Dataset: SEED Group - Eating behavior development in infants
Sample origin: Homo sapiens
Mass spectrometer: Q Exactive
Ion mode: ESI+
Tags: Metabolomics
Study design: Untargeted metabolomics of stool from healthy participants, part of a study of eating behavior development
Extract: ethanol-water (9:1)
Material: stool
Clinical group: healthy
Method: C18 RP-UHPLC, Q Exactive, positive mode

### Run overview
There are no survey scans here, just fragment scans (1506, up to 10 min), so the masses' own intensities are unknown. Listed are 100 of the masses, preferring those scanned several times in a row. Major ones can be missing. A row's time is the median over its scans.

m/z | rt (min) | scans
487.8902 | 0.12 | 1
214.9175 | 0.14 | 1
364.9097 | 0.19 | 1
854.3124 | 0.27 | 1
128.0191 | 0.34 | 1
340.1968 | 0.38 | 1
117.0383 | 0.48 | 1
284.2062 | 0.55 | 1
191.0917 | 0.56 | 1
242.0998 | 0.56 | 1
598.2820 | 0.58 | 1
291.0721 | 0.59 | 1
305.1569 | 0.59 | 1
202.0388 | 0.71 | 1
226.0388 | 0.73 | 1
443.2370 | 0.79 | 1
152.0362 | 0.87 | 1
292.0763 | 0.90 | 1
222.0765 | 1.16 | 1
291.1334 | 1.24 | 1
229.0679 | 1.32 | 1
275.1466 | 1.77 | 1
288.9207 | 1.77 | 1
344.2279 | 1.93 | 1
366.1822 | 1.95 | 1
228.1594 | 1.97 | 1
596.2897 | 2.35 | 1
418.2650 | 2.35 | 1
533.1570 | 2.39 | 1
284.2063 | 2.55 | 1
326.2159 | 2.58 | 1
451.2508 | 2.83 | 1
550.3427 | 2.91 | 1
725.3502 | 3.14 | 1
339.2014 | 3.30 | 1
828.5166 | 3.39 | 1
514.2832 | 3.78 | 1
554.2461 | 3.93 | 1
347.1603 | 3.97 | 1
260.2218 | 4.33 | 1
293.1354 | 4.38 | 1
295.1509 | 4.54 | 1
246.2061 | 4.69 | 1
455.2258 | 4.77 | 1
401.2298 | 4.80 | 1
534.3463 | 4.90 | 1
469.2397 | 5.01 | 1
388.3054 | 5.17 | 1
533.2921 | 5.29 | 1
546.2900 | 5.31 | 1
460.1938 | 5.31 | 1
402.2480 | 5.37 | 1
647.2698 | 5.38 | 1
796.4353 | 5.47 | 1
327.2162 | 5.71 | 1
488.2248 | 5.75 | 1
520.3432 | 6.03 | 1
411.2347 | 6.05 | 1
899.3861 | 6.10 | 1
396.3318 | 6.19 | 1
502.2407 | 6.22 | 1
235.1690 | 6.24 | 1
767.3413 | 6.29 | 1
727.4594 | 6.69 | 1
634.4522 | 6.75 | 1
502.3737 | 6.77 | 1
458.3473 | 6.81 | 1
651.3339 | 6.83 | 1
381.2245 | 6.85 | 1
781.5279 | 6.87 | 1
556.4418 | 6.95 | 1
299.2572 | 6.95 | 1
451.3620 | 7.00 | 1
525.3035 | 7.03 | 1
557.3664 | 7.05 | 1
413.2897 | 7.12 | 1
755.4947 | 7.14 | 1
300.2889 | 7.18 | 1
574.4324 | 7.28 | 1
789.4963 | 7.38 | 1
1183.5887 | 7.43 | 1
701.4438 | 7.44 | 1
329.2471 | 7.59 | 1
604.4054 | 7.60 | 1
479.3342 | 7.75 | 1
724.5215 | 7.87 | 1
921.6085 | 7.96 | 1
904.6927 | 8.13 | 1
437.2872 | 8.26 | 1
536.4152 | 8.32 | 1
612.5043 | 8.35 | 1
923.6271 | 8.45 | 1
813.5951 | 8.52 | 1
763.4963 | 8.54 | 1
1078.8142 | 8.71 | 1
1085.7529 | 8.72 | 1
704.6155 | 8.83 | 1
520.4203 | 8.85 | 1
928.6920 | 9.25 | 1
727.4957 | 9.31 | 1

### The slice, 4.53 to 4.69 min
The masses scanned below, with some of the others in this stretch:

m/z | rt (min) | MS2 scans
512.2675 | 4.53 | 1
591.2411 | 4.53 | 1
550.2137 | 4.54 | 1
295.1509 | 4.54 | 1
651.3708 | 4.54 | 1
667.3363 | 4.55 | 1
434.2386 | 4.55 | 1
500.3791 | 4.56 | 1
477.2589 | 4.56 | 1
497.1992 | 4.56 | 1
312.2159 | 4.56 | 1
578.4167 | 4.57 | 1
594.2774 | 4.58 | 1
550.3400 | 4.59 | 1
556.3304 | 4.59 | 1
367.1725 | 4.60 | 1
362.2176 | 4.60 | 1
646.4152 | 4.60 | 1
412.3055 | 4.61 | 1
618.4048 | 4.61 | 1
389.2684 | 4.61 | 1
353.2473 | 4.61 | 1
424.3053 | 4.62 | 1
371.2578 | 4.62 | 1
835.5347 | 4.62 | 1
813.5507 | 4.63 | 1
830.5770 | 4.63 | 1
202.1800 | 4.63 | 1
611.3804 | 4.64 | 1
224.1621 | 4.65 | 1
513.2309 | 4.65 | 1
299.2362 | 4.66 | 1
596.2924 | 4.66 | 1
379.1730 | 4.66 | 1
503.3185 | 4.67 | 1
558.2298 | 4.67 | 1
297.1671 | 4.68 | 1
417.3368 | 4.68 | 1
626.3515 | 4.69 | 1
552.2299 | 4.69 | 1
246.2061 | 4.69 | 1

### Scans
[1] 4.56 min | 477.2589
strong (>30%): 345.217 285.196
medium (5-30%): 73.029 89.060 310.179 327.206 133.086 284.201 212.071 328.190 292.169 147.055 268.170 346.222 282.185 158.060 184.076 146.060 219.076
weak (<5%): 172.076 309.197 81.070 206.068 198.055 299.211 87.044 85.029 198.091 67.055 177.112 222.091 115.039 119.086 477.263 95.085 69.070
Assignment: Ion C25H37N2O7+, likely [M+H]+ of C25H36N2O7; structure open.
Fragment ions:
- 477.263 C25H37N2O7+ precursor
- 345.217 C20H29N2O3+
- 328.190 C20H26NO3+
- 327.206 C20H27N2O2+
- 310.179 C20H24NO2+
- 309.197 C20H25N2O+
- 285.196 C18H25N2O+
- 284.201 C19H26NO+
- 282.185 C19H24NO+
- 268.170 C18H22NO+
- 219.076 C11H11N2O3+
- 212.071 C13H10NO2+
- 184.076 C12H10NO+
- 172.076 C11H10NO+
- 158.060 C10H8NO+
- 147.055 C8H7N2O+
- 146.060 C9H8NO+
- 81.070 C6H9+
- 73.029 C3H5O2+

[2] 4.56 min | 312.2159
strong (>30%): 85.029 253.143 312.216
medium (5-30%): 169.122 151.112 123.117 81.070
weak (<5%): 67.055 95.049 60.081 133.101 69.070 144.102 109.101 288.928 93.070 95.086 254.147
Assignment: CAR 10:2, C17H29NO4, [M+H]+; acylcarnitine by its class-specific fragments.
Fragment ions:
- 312.216 C17H30NO4+ precursor
- 253.143 C14H21O4+ (C3H9N lost)
- 169.122 C10H17O2+
- 151.112 C10H15O+
- 123.117 C9H15+
- 95.049 C6H7O+
- 85.029 C4H5O2+
- 81.070 C6H9+
- 67.055 C5H7+
- 60.081 C3H10N+

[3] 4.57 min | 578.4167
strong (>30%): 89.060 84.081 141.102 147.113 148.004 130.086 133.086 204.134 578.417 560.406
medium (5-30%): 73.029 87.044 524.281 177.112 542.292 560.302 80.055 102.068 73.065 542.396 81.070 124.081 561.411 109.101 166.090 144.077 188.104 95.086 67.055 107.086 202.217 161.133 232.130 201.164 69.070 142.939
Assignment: Ion C32H56N3O6+, likely [M+H]+ of C32H55N3O6; structure open. Likely class: Steroids and steroid derivatives.
Fragment ions:
- 578.417 C32H56N3O6+ precursor
- 560.406 C32H54N3O5+ (H2O lost)
- 542.396 C32H52N3O4+ (2 H2O lost)
- 232.130 C9H18N3O4+
- 204.134 C8H18N3O3+
- 202.217 C12H28NO+
- 201.164 C15H21+
- 188.104 C7H14N3O3+
- 161.133 C12H17+
- 147.113 C6H15N2O2+
- 144.077 C5H10N3O2+
- 141.102 C7H13N2O+
- 130.086 C6H12NO2+
- 109.101 C8H13+
- 107.086 C8H11+
- 95.086 C7H11+
- 87.044 C4H7O2+
- 84.081 C5H10N+
- 81.070 C6H9+
- 73.065 C4H9O+
- 73.029 C3H5O2+
- 69.070 C5H9+
- 67.055 C5H7+
Candidates for C32H55N3O6 [M+H]+, with the chance of each:
- CC(CCC(=O)NCC(=O)O)C1CCC2C3C(O)CC4CC(NC(CCCCN)C(=O)O)CCC4(C)C3CCC12C, p=0.10
- CC(CCC(=O)NCC(=O)O)C1CCC2C3C(O)CC4CC(NCCCCC(N)C(=O)O)CCC4(C)C3CCC12C, p=0.06
- CC(CCC(=O)NCC(=O)NC(CCCCN)C(=O)O)C1CCC2C3CC(O)C4CC(O)CCC4(C)C3CCC12C (in silico), p=0.03
- other, p=0.81

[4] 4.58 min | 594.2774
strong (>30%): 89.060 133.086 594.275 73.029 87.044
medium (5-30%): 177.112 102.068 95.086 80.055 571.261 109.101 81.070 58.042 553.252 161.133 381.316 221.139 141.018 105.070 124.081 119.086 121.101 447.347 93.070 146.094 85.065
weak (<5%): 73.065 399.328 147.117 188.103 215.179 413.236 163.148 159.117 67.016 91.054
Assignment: Small ions: 161.133 C12H17+, 141.018 C6H5O4+, 119.086 C9H11+, 109.101 C8H13+, 105.070 C8H9+, 95.086 C7H11+, 93.070 C7H9+, 89.060 C4H9O2+, 87.044 C4H7O2+, 85.065 C5H9O+, 81.070 C6H9+, 73.029 C3H5O2+. Commonly read as 89.060 (polyethylene glycol unit), though other structures fit. No formula scored well. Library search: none.

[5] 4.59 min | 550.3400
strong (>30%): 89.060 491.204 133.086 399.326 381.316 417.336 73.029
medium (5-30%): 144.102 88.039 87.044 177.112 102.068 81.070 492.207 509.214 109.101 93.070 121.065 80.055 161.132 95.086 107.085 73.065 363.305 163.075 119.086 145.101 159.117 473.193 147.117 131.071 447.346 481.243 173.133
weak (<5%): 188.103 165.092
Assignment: The ion is C27H52NO8S+. Likely class: Steroids and steroid derivatives.
Fragment ions:
- 173.133 C13H17+
- 165.092 C10H13O2+
- 163.075 C10H11O2+
- 161.132 C12H17+
- 159.117 C12H15+
- 147.117 C11H15+
- 145.101 C11H13+
- 131.071 C6H11O3+
- 121.065 C8H9O+
- 119.086 C9H11+
- 109.101 C8H13+
- 107.085 C8H11+
- 95.086 C7H11+
- 93.070 C7H9+
- 87.044 C4H7O2+
- 81.070 C6H9+
- 73.065 C4H9O+
- 73.029 C3H5O2+

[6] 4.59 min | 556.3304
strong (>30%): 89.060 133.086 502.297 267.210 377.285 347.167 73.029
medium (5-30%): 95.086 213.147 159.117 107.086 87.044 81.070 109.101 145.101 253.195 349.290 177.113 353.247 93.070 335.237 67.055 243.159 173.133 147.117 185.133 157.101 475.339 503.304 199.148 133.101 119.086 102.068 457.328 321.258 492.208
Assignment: Tentative composition C29H50NO7S+.
Fragment ions:
- 503.304 C26H47O7S+ (C3H3N lost)
- 502.297 C29H44NO4S+ (3 H2O lost)
- 377.285 C27H37O+
- 267.210 C20H27+
- 253.195 C19H25+
- 243.159 C13H23O4+
- 199.148 C15H19+
- 185.133 C14H17+
- 173.133 C13H17+
- 159.117 C12H15+
- 157.101 C12H13+
- 147.117 C11H15+
- 145.101 C11H13+
- 119.086 C9H11+
- 109.101 C8H13+
- 107.086 C8H11+
- 95.086 C7H11+
- 93.070 C7H9+
- 87.044 C4H7O2+
- 81.070 C6H9+
- 73.029 C3H5O2+
- 67.055 C5H7+

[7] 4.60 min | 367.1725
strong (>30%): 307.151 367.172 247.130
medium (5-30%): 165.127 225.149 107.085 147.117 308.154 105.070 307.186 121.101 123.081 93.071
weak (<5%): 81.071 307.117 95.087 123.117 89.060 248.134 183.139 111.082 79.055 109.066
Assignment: Ion C17H28NaO7+, likely [M+Na]+ of C17H28O7; structure open. Likely class: Carboxylic acids and derivatives.
Fragment ions:
- 367.172 C17H28NaO7+ precursor
- 307.151 C15H24NaO5+ (C2H4O2 lost)
- 247.130 C13H20NaO3+
- 225.149 C13H21O3+
- 165.127 C11H17O+
- 147.117 C11H15+
- 123.117 C9H15+
- 123.081 C8H11O+
- 107.085 C8H11+
- 105.070 C8H9+
- 93.071 C7H9+

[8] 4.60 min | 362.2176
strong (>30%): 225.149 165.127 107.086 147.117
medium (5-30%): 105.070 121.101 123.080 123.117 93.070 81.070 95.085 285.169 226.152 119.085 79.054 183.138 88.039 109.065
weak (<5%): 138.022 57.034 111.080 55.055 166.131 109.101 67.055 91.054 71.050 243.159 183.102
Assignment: Elutes with scan 7, and the two masses fit one molecule, C17H28O7, as [M+Na]+ there and [M+NH4]+ here. That would make the ion C17H32NO7+.
Fragment ions:
- 285.169 C15H25O5+ (C2H7NO2 lost)
- 225.149 C13H21O3+
- 183.138 C11H19O2+
- 165.127 C11H17O+
- 147.117 C11H15+
- 123.117 C9H15+
- 123.080 C8H11O+
- 119.085 C9H11+
- 109.065 C7H9O+
- 107.086 C8H11+
- 105.070 C8H9+
- 95.085 C7H11+
- 93.070 C7H9+
- 81.070 C6H9+
- 79.054 C6H7+
- 57.034 C3H5O+

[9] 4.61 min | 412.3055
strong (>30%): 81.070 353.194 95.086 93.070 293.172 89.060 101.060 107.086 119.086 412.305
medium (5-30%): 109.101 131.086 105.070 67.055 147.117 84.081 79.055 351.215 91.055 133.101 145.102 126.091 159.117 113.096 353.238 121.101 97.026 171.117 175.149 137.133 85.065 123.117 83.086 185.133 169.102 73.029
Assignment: The ion is C23H42NO5+.
Fragment ions:
- 412.305 C23H42NO5+ precursor
- 185.133 C14H17+
- 175.149 C13H19+
- 171.117 C13H15+
- 169.102 C13H13+
- 159.117 C12H15+
- 147.117 C11H15+
- 145.102 C11H13+
- 137.133 C10H17+
- 131.086 C10H11+
- 123.117 C9H15+
- 119.086 C9H11+
- 113.096 C7H13O+
- 109.101 C8H13+
- 107.086 C8H11+
- 105.070 C8H9+
- 101.060 C5H9O2+
- 95.086 C7H11+
- 93.070 C7H9+
- 91.055 C7H7+
- 85.065 C5H9O+
- 83.086 C6H11+
- 81.070 C6H9+
- 79.055 C6H7+
- 73.029 C3H5O2+
- 67.055 C5H7+

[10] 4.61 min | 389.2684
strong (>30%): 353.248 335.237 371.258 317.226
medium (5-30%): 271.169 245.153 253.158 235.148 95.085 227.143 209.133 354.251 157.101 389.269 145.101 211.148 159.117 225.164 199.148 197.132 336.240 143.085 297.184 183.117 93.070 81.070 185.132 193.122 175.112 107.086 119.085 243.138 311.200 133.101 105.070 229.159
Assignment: The ion is C24H37O4+. Likely class: Steroids and steroid derivatives.
Fragment ions:
- 389.269 C24H37O4+ precursor
- 371.258 C24H35O3+ (H2O lost)
- 353.248 C24H33O2+ (2 H2O lost)
- 335.237 C24H31O+ (3 H2O lost)
- 317.226 C24H29+
- 311.200 C21H27O2+
- 271.169 C18H23O2+
- 245.153 C16H21O2+
- 243.138 C16H19O2+
- 229.159 C16H21O+
- 227.143 C16H19O+
- 225.164 C17H21+
- 211.148 C16H19+
- 209.133 C16H17+
- 199.148 C15H19+
- 197.132 C15H17+
- 193.122 C12H17O2+
- 185.132 C14H17+
- 183.117 C14H15+
- 175.112 C12H15O+
- 159.117 C12H15+
- 157.101 C12H13+
- 145.101 C11H13+
- 143.085 C11H11+
- 119.085 C9H11+
- 107.086 C8H11+
- 105.070 C8H9+
- 95.085 C7H11+
- 93.070 C7H9+
- 81.070 C6H9+

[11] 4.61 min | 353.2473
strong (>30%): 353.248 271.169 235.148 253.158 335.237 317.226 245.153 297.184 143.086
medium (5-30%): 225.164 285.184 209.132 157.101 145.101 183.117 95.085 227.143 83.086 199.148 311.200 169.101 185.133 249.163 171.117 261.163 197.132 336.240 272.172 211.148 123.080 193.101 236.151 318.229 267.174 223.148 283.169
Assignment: The ion is C24H33O2+. Likely class: Steroids and steroid derivatives.
Fragment ions:
- 353.248 C24H33O2+ precursor
- 335.237 C24H31O+ (H2O lost)
- 317.226 C24H29+ (2 H2O lost)
- 311.200 C21H27O2+ (C3H6 lost)
- 297.184 C20H25O2+ (C4H8 lost)
- 285.184 C19H25O2+ (C5H8 lost)
- 283.169 C19H23O2+ (C5H10 lost)
- 271.169 C18H23O2+ (C6H10 lost)
- 267.174 C19H23O+ (C5H10O lost)
- 253.158 C18H21O+
- 249.163 C19H21+
- 245.153 C16H21O2+
- 235.148 C18H19+
- 227.143 C16H19O+
- 225.164 C17H21+
- 223.148 C17H19+
- 211.148 C16H19+
- 209.132 C16H17+
- 199.148 C15H19+
- 197.132 C15H17+
- 193.101 C15H13+
- 185.133 C14H17+
- 183.117 C14H15+
- 171.117 C13H15+
- 169.101 C13H13+
- 157.101 C12H13+
- 145.101 C11H13+
- 143.086 C11H11+
- 123.080 C8H11O+
- 95.085 C7H11+
- 83.086 C6H11+

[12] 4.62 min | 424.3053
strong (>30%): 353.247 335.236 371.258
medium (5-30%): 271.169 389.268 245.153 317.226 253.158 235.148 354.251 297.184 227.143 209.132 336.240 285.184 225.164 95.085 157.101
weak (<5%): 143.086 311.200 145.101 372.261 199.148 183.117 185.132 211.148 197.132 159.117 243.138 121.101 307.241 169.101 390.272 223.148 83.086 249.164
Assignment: [M+NH4]+ of C24H38O5; best candidate, uncertain: 7-Ketodeoxycholic acid, CC(CCC(=O)O)C1CCC2C3C(=O)CC4CC(O)CCC4(C)C3CC(O)C12C. Likely class: Steroids and steroid derivatives.
Fragment ions:
- 389.268 C24H37O4+ (H2O + NH3 lost)
- 371.258 C24H35O3+ (2 H2O + NH3 lost)
- 353.247 C24H33O2+
- 335.236 C24H31O+
- 311.200 C21H27O2+
- 227.143 C16H19O+
- 225.164 C17H21+
- 209.132 C16H17+
- 199.148 C15H19+
- 183.117 C14H15+
- 157.101 C12H13+
- 145.101 C11H13+
- 143.086 C11H11+
- 95.085 C7H11+
Candidates for C24H38O5 [M+NH4]+, with the chance of each:
- 7-Ketodeoxycholic acid, CC(CCC(=O)O)C1CCC2C3C(=O)CC4CC(O)CCC4(C)C3CC(O)C12C, p=0.67
- other, p=0.33

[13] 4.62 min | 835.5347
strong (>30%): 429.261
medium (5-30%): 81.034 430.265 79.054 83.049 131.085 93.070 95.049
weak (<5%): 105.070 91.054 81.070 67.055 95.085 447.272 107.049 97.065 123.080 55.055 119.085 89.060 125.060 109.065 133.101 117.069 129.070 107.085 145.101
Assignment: Appears at about the same time as scan 12, and the two masses fit one molecule, C24H38O5, as [M+NH4]+ there and [2M+Na]+ here. The ion is then C48H76NaO10+.
Fragment ions:
- 429.261 C24H38NaO5+
- 131.085 C10H11+
- 105.070 C8H9+
- 95.049 C6H7O+
- 93.070 C7H9+
- 91.054 C7H7+
- 83.049 C5H7O+
- 81.070 C6H9+
- 81.034 C5H5O+
- 79.054 C6H7+

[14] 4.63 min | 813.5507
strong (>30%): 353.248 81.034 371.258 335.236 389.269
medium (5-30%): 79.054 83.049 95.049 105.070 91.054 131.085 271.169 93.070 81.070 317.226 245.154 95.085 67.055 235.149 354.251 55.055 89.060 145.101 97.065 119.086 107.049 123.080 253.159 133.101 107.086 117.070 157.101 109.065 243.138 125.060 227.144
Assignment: Comes out with scan 12, and together they fit one molecule, C24H38O5, as [M+NH4]+ there and [2M+H]+ here. So this ion is probably C48H77O10+.
Fragment ions:
- 389.269 C24H37O4+
- 371.258 C24H35O3+
- 353.248 C24H33O2+
- 335.236 C24H31O+
- 317.226 C24H29+
- 271.169 C18H23O2+
- 253.159 C18H21O+
- 245.154 C16H21O2+
- 243.138 C16H19O2+
- 235.149 C18H19+
- 227.144 C16H19O+
- 157.101 C12H13+
- 145.101 C11H13+
- 131.085 C10H11+
- 125.060 C7H9O2+
- 123.080 C8H11O+
- 119.086 C9H11+
- 117.070 C9H9+
- 109.065 C7H9O+
- 107.086 C8H11+
- 107.049 C7H7O+
- 105.070 C8H9+
- 97.065 C6H9O+
- 95.085 C7H11+
- 95.049 C6H7O+
- 93.070 C7H9+
- 91.054 C7H7+
- 83.049 C5H7O+
- 81.070 C6H9+
- 81.034 C5H5O+
- 79.054 C6H7+
- 67.055 C5H7+
- 55.055 C4H7+

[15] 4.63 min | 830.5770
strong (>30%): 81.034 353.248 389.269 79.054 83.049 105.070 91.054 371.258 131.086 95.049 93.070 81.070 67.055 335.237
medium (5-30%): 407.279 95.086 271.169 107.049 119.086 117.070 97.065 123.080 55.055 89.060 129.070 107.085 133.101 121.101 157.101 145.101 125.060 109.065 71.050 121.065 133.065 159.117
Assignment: Appears at about the same time as scan 12, and together they fit one molecule, C24H38O5, as [M+NH4]+ there and [2M+NH4]+ here. From this scan alone: [2M+NH4]+ of C24H38O5; best candidate, uncertain: 3-alpha-7-beta-12-keto, CC(CCC(=O)O)C1CCC2C3C(O)CC4CC(O)CCC4(C)C3CC(=O)C12C. Likely class: Steroids and steroid derivatives. This ion alone may not settle the call.
Fragment ions:
- 407.279 C24H39O5+
- 389.269 C24H37O4+
- 371.258 C24H35O3+
- 353.248 C24H33O2+
- 335.237 C24H31O+
- 271.169 C18H23O2+
- 159.117 C12H15+
- 157.101 C12H13+
- 145.101 C11H13+
- 133.065 C9H9O+
- 131.086 C10H11+
- 129.070 C10H9+
- 125.060 C7H9O2+
- 123.080 C8H11O+
- 121.065 C8H9O+
- 119.086 C9H11+
- 117.070 C9H9+
- 109.065 C7H9O+
- 107.085 C8H11+
- 107.049 C7H7O+
- 105.070 C8H9+
- 97.065 C6H9O+
- 95.086 C7H11+
- 95.049 C6H7O+
- 93.070 C7H9+
- 91.054 C7H7+
- 83.049 C5H7O+
- 81.070 C6H9+
- 81.034 C5H5O+
- 79.054 C6H7+
- 71.050 C4H7O+
- 67.055 C5H7+
- 55.055 C4H7+

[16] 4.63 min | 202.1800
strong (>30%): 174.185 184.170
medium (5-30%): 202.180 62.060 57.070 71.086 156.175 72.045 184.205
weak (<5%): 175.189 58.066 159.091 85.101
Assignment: Ion C11H24NO2+, likely [M+H]+ of C11H23NO2; structure open. Likely class: Carboxylic acids and derivatives.
Fragment ions:
- 202.180 C11H24NO2+ precursor
- 184.170 C11H22NO+ (H2O lost)
- 174.185 C10H24NO+ (CO lost)
- 156.175 C10H22N+ (CH2O2 lost)
- 72.045 C3H6NO+
- 71.086 C5H11+
- 62.060 C2H8NO+
- 58.066 C3H8N+
- 57.070 C4H9+
Candidates for C11H23NO2 [M+H]+, with the chance of each:
- CCCCCCCCN(C=O)CCO (in silico), p=0.19
- other, p=0.81

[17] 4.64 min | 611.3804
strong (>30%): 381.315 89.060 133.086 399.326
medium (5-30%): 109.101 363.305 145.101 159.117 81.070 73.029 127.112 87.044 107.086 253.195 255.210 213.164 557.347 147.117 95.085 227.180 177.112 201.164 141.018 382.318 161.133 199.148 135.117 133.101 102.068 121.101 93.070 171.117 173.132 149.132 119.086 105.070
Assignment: The ion is C33H55O10+. Likely class: Steroids and steroid derivatives.
Fragment ions:
- 557.347 C33H49O7+ (3 H2O lost)
- 399.326 C27H43O2+
- 381.315 C27H41O+
- 255.210 C19H27+
- 253.195 C19H25+
- 227.180 C17H23+
- 213.164 C16H21+
- 201.164 C15H21+
- 199.148 C15H19+
- 177.112 C8H17O4+
- 173.132 C13H17+
- 171.117 C13H15+
- 161.133 C12H17+
- 159.117 C12H15+
- 149.132 C11H17+
- 147.117 C11H15+
- 145.101 C11H13+
- 141.018 C6H5O4+
- 135.117 C10H15+
- 127.112 C8H15O+
- 119.086 C9H11+
- 109.101 C8H13+
- 107.086 C8H11+
- 105.070 C8H9+
- 95.085 C7H11+
- 93.070 C7H9+
- 89.060 C4H9O2+
- 87.044 C4H7O2+
- 81.070 C6H9+
- 73.029 C3H5O2+

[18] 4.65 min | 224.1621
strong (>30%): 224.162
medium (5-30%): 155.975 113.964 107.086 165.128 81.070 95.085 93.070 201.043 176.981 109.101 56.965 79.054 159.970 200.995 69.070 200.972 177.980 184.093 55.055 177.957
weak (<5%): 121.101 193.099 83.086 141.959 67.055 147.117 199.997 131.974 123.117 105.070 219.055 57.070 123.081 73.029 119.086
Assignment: Appears at about the same time as scan 16, and the two masses fit one molecule, C11H23NO2, as [M+H]+ there and [M+Na]+ here. The ion is then C11H23NNaO2+.
Fragment ions:
- 224.162 C11H23NNaO2+ precursor
- 165.128 C11H17O+
- 147.117 C11H15+
- 123.117 C9H15+
- 123.081 C8H11O+
- 119.086 C9H11+
- 109.101 C8H13+
- 107.086 C8H11+
- 105.070 C8H9+
- 95.085 C7H11+
- 93.070 C7H9+
- 83.086 C6H11+
- 81.070 C6H9+
- 79.054 C6H7+
- 73.029 C3H5O2+
- 69.070 C5H9+
- 67.055 C5H7+
- 57.070 C4H9+
- 55.055 C4H7+

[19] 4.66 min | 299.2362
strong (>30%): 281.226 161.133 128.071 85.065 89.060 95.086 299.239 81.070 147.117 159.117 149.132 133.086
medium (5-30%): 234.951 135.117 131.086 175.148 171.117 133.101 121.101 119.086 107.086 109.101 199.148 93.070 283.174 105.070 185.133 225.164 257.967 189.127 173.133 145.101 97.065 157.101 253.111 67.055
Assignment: Tentative composition C21H31O+.
Fragment ions:
- 299.239 C21H31O+ precursor
- 281.226 C21H29+ (H2O lost)
- 225.164 C17H21+ (C4H10O lost)
- 199.148 C15H19+
- 189.127 C13H17O+
- 185.133 C14H17+
- 175.148 C13H19+
- 173.133 C13H17+
- 171.117 C13H15+
- 161.133 C12H17+
- 159.117 C12H15+
- 157.101 C12H13+
- 149.132 C11H17+
- 147.117 C11H15+
- 145.101 C11H13+
- 135.117 C10H15+
- 131.086 C10H11+
- 119.086 C9H11+
- 109.101 C8H13+
- 107.086 C8H11+
- 105.070 C8H9+
- 97.065 C6H9O+
- 95.086 C7H11+
- 93.070 C7H9+
- 85.065 C5H9O+
- 81.070 C6H9+
- 67.055 C5H7+
Candidates, with the chance of each:
- 5beta-pregnan-3,20-dione, CC(=O)C1CCC2C3CCC4CC(=O)CCC4(C)C3CCC12C as [M+H-H2O]+, p=0.25
- CC(=O)C1CCC2C3C=CC4=CCCCC4(C)C3CCC12C as [M+H]+, p=0.13
- C=C1CCCCC1=CC=C1CCCC2(C)C(C(C)=O)CCC12 as [M+H]+, p=0.08
- other, p=0.54

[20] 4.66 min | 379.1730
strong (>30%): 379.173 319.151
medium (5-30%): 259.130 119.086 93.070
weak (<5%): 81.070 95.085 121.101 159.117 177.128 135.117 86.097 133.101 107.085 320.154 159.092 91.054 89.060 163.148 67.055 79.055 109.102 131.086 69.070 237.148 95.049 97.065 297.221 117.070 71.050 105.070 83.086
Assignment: Ion C18H28NaO7+, likely [M+Na]+ of C18H28O7; structure open.
Fragment ions:
- 379.173 C18H28NaO7+ precursor
- 319.151 C16H24NaO5+ (C2H4O2 lost)
- 259.130 C14H20NaO3+
- 237.148 C14H21O3+
- 177.128 C12H17O+
- 163.148 C12H19+
- 159.117 C12H15+
- 135.117 C10H15+
- 131.086 C10H11+
- 119.086 C9H11+
- 109.102 C8H13+
- 107.085 C8H11+
- 95.085 C7H11+
- 95.049 C6H7O+
- 93.070 C7H9+
- 91.054 C7H7+
- 89.060 C4H9O2+
- 81.070 C6H9+
- 79.055 C6H7+
- 69.070 C5H9+
- 67.055 C5H7+

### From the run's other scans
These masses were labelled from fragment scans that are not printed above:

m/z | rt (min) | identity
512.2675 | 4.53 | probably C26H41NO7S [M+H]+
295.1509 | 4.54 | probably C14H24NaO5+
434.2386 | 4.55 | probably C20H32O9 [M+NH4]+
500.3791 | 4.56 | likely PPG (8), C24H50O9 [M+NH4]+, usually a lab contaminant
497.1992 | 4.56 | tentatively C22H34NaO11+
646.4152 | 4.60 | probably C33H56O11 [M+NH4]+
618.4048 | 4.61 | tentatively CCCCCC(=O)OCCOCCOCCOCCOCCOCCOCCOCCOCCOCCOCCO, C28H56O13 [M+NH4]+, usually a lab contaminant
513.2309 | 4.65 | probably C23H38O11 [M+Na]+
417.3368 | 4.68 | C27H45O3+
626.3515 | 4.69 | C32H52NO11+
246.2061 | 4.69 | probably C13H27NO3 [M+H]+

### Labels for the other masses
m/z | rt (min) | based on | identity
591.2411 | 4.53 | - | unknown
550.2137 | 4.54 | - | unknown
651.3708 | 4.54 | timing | probably [M+Na]+ of the molecule that gives 646.4152 (C33H56O11)
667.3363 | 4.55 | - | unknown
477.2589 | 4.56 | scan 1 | probably C25H36N2O7 [M+H]+
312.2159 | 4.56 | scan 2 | CAR 10:2, C17H29NO4 [M+H]+
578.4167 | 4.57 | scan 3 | probably C32H55N3O6 [M+H]+
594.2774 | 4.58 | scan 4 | unknown
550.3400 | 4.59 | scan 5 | C27H52NO8S+
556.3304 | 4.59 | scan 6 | tentatively C29H50NO7S+
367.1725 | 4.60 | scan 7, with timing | probably [M+Na]+ of the molecule that gives 362.2176 (C17H28O7)
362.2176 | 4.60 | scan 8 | probably C17H28O7 [M+NH4]+
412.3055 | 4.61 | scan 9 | C23H42NO5+
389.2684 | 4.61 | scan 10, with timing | probably [M+H-H2O]+ of the molecule that gives 424.3053 (tentatively 7-Ketodeoxycholic acid)
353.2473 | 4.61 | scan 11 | C24H33O2+
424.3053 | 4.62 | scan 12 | tentatively 7-Ketodeoxycholic acid, C24H38O5 [M+NH4]+
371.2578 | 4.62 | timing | probably [M+H-2H2O]+ of the molecule that gives 424.3053 (tentatively 7-Ketodeoxycholic acid)
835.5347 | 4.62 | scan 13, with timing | probably [2M+Na]+ of the molecule that gives 424.3053 (tentatively 7-Ketodeoxycholic acid)
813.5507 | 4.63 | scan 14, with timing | probably [2M+H]+ of the molecule that gives 424.3053 (tentatively 7-Ketodeoxycholic acid)
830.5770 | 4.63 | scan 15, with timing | tentatively 3-alpha-7-beta-12-keto, C24H38O5 [2M+NH4]+, though it may just be [2M+NH4]+ of the molecule that gives 424.3053 (tentatively 7-Ketodeoxycholic acid)
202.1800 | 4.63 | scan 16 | probably C11H23NO2 [M+H]+
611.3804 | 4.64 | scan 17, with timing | probably [M+H-H2O]+ of the molecule that gives 646.4152 (C33H56O11)
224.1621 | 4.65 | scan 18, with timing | probably [M+Na]+ of the molecule that gives 202.1800 (C11H23NO2)
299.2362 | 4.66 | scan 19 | tentatively C21H31O+
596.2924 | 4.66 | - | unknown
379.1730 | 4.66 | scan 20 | probably C18H28O7 [M+Na]+
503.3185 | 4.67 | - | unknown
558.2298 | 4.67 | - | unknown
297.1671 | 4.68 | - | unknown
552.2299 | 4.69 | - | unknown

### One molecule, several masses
- At 4.60 min, 2 masses probably come from one molecule, C17H28O7: 362.2176 [M+NH4]+ and 367.1725 [M+Na]+.
- At 4.60 min, 3 masses probably come from one molecule, C33H56O11: 646.4152 [M+NH4]+, 651.3708 [M+Na]+ and 611.3804 [M+H-H2O]+.
- At 4.62 min, 5 masses probably come from one molecule, tentatively 7-Ketodeoxycholic acid (C24H38O5): 424.3053 [M+NH4]+, 389.2684 [M+H-H2O]+, 371.2578 [M+H-2H2O]+, 813.5507 [2M+H]+ and 835.5347 [2M+Na]+.
- At 4.63 min, 2 masses probably come from one molecule, C11H23NO2: 202.1800 [M+H]+ and 224.1621 [M+Na]+.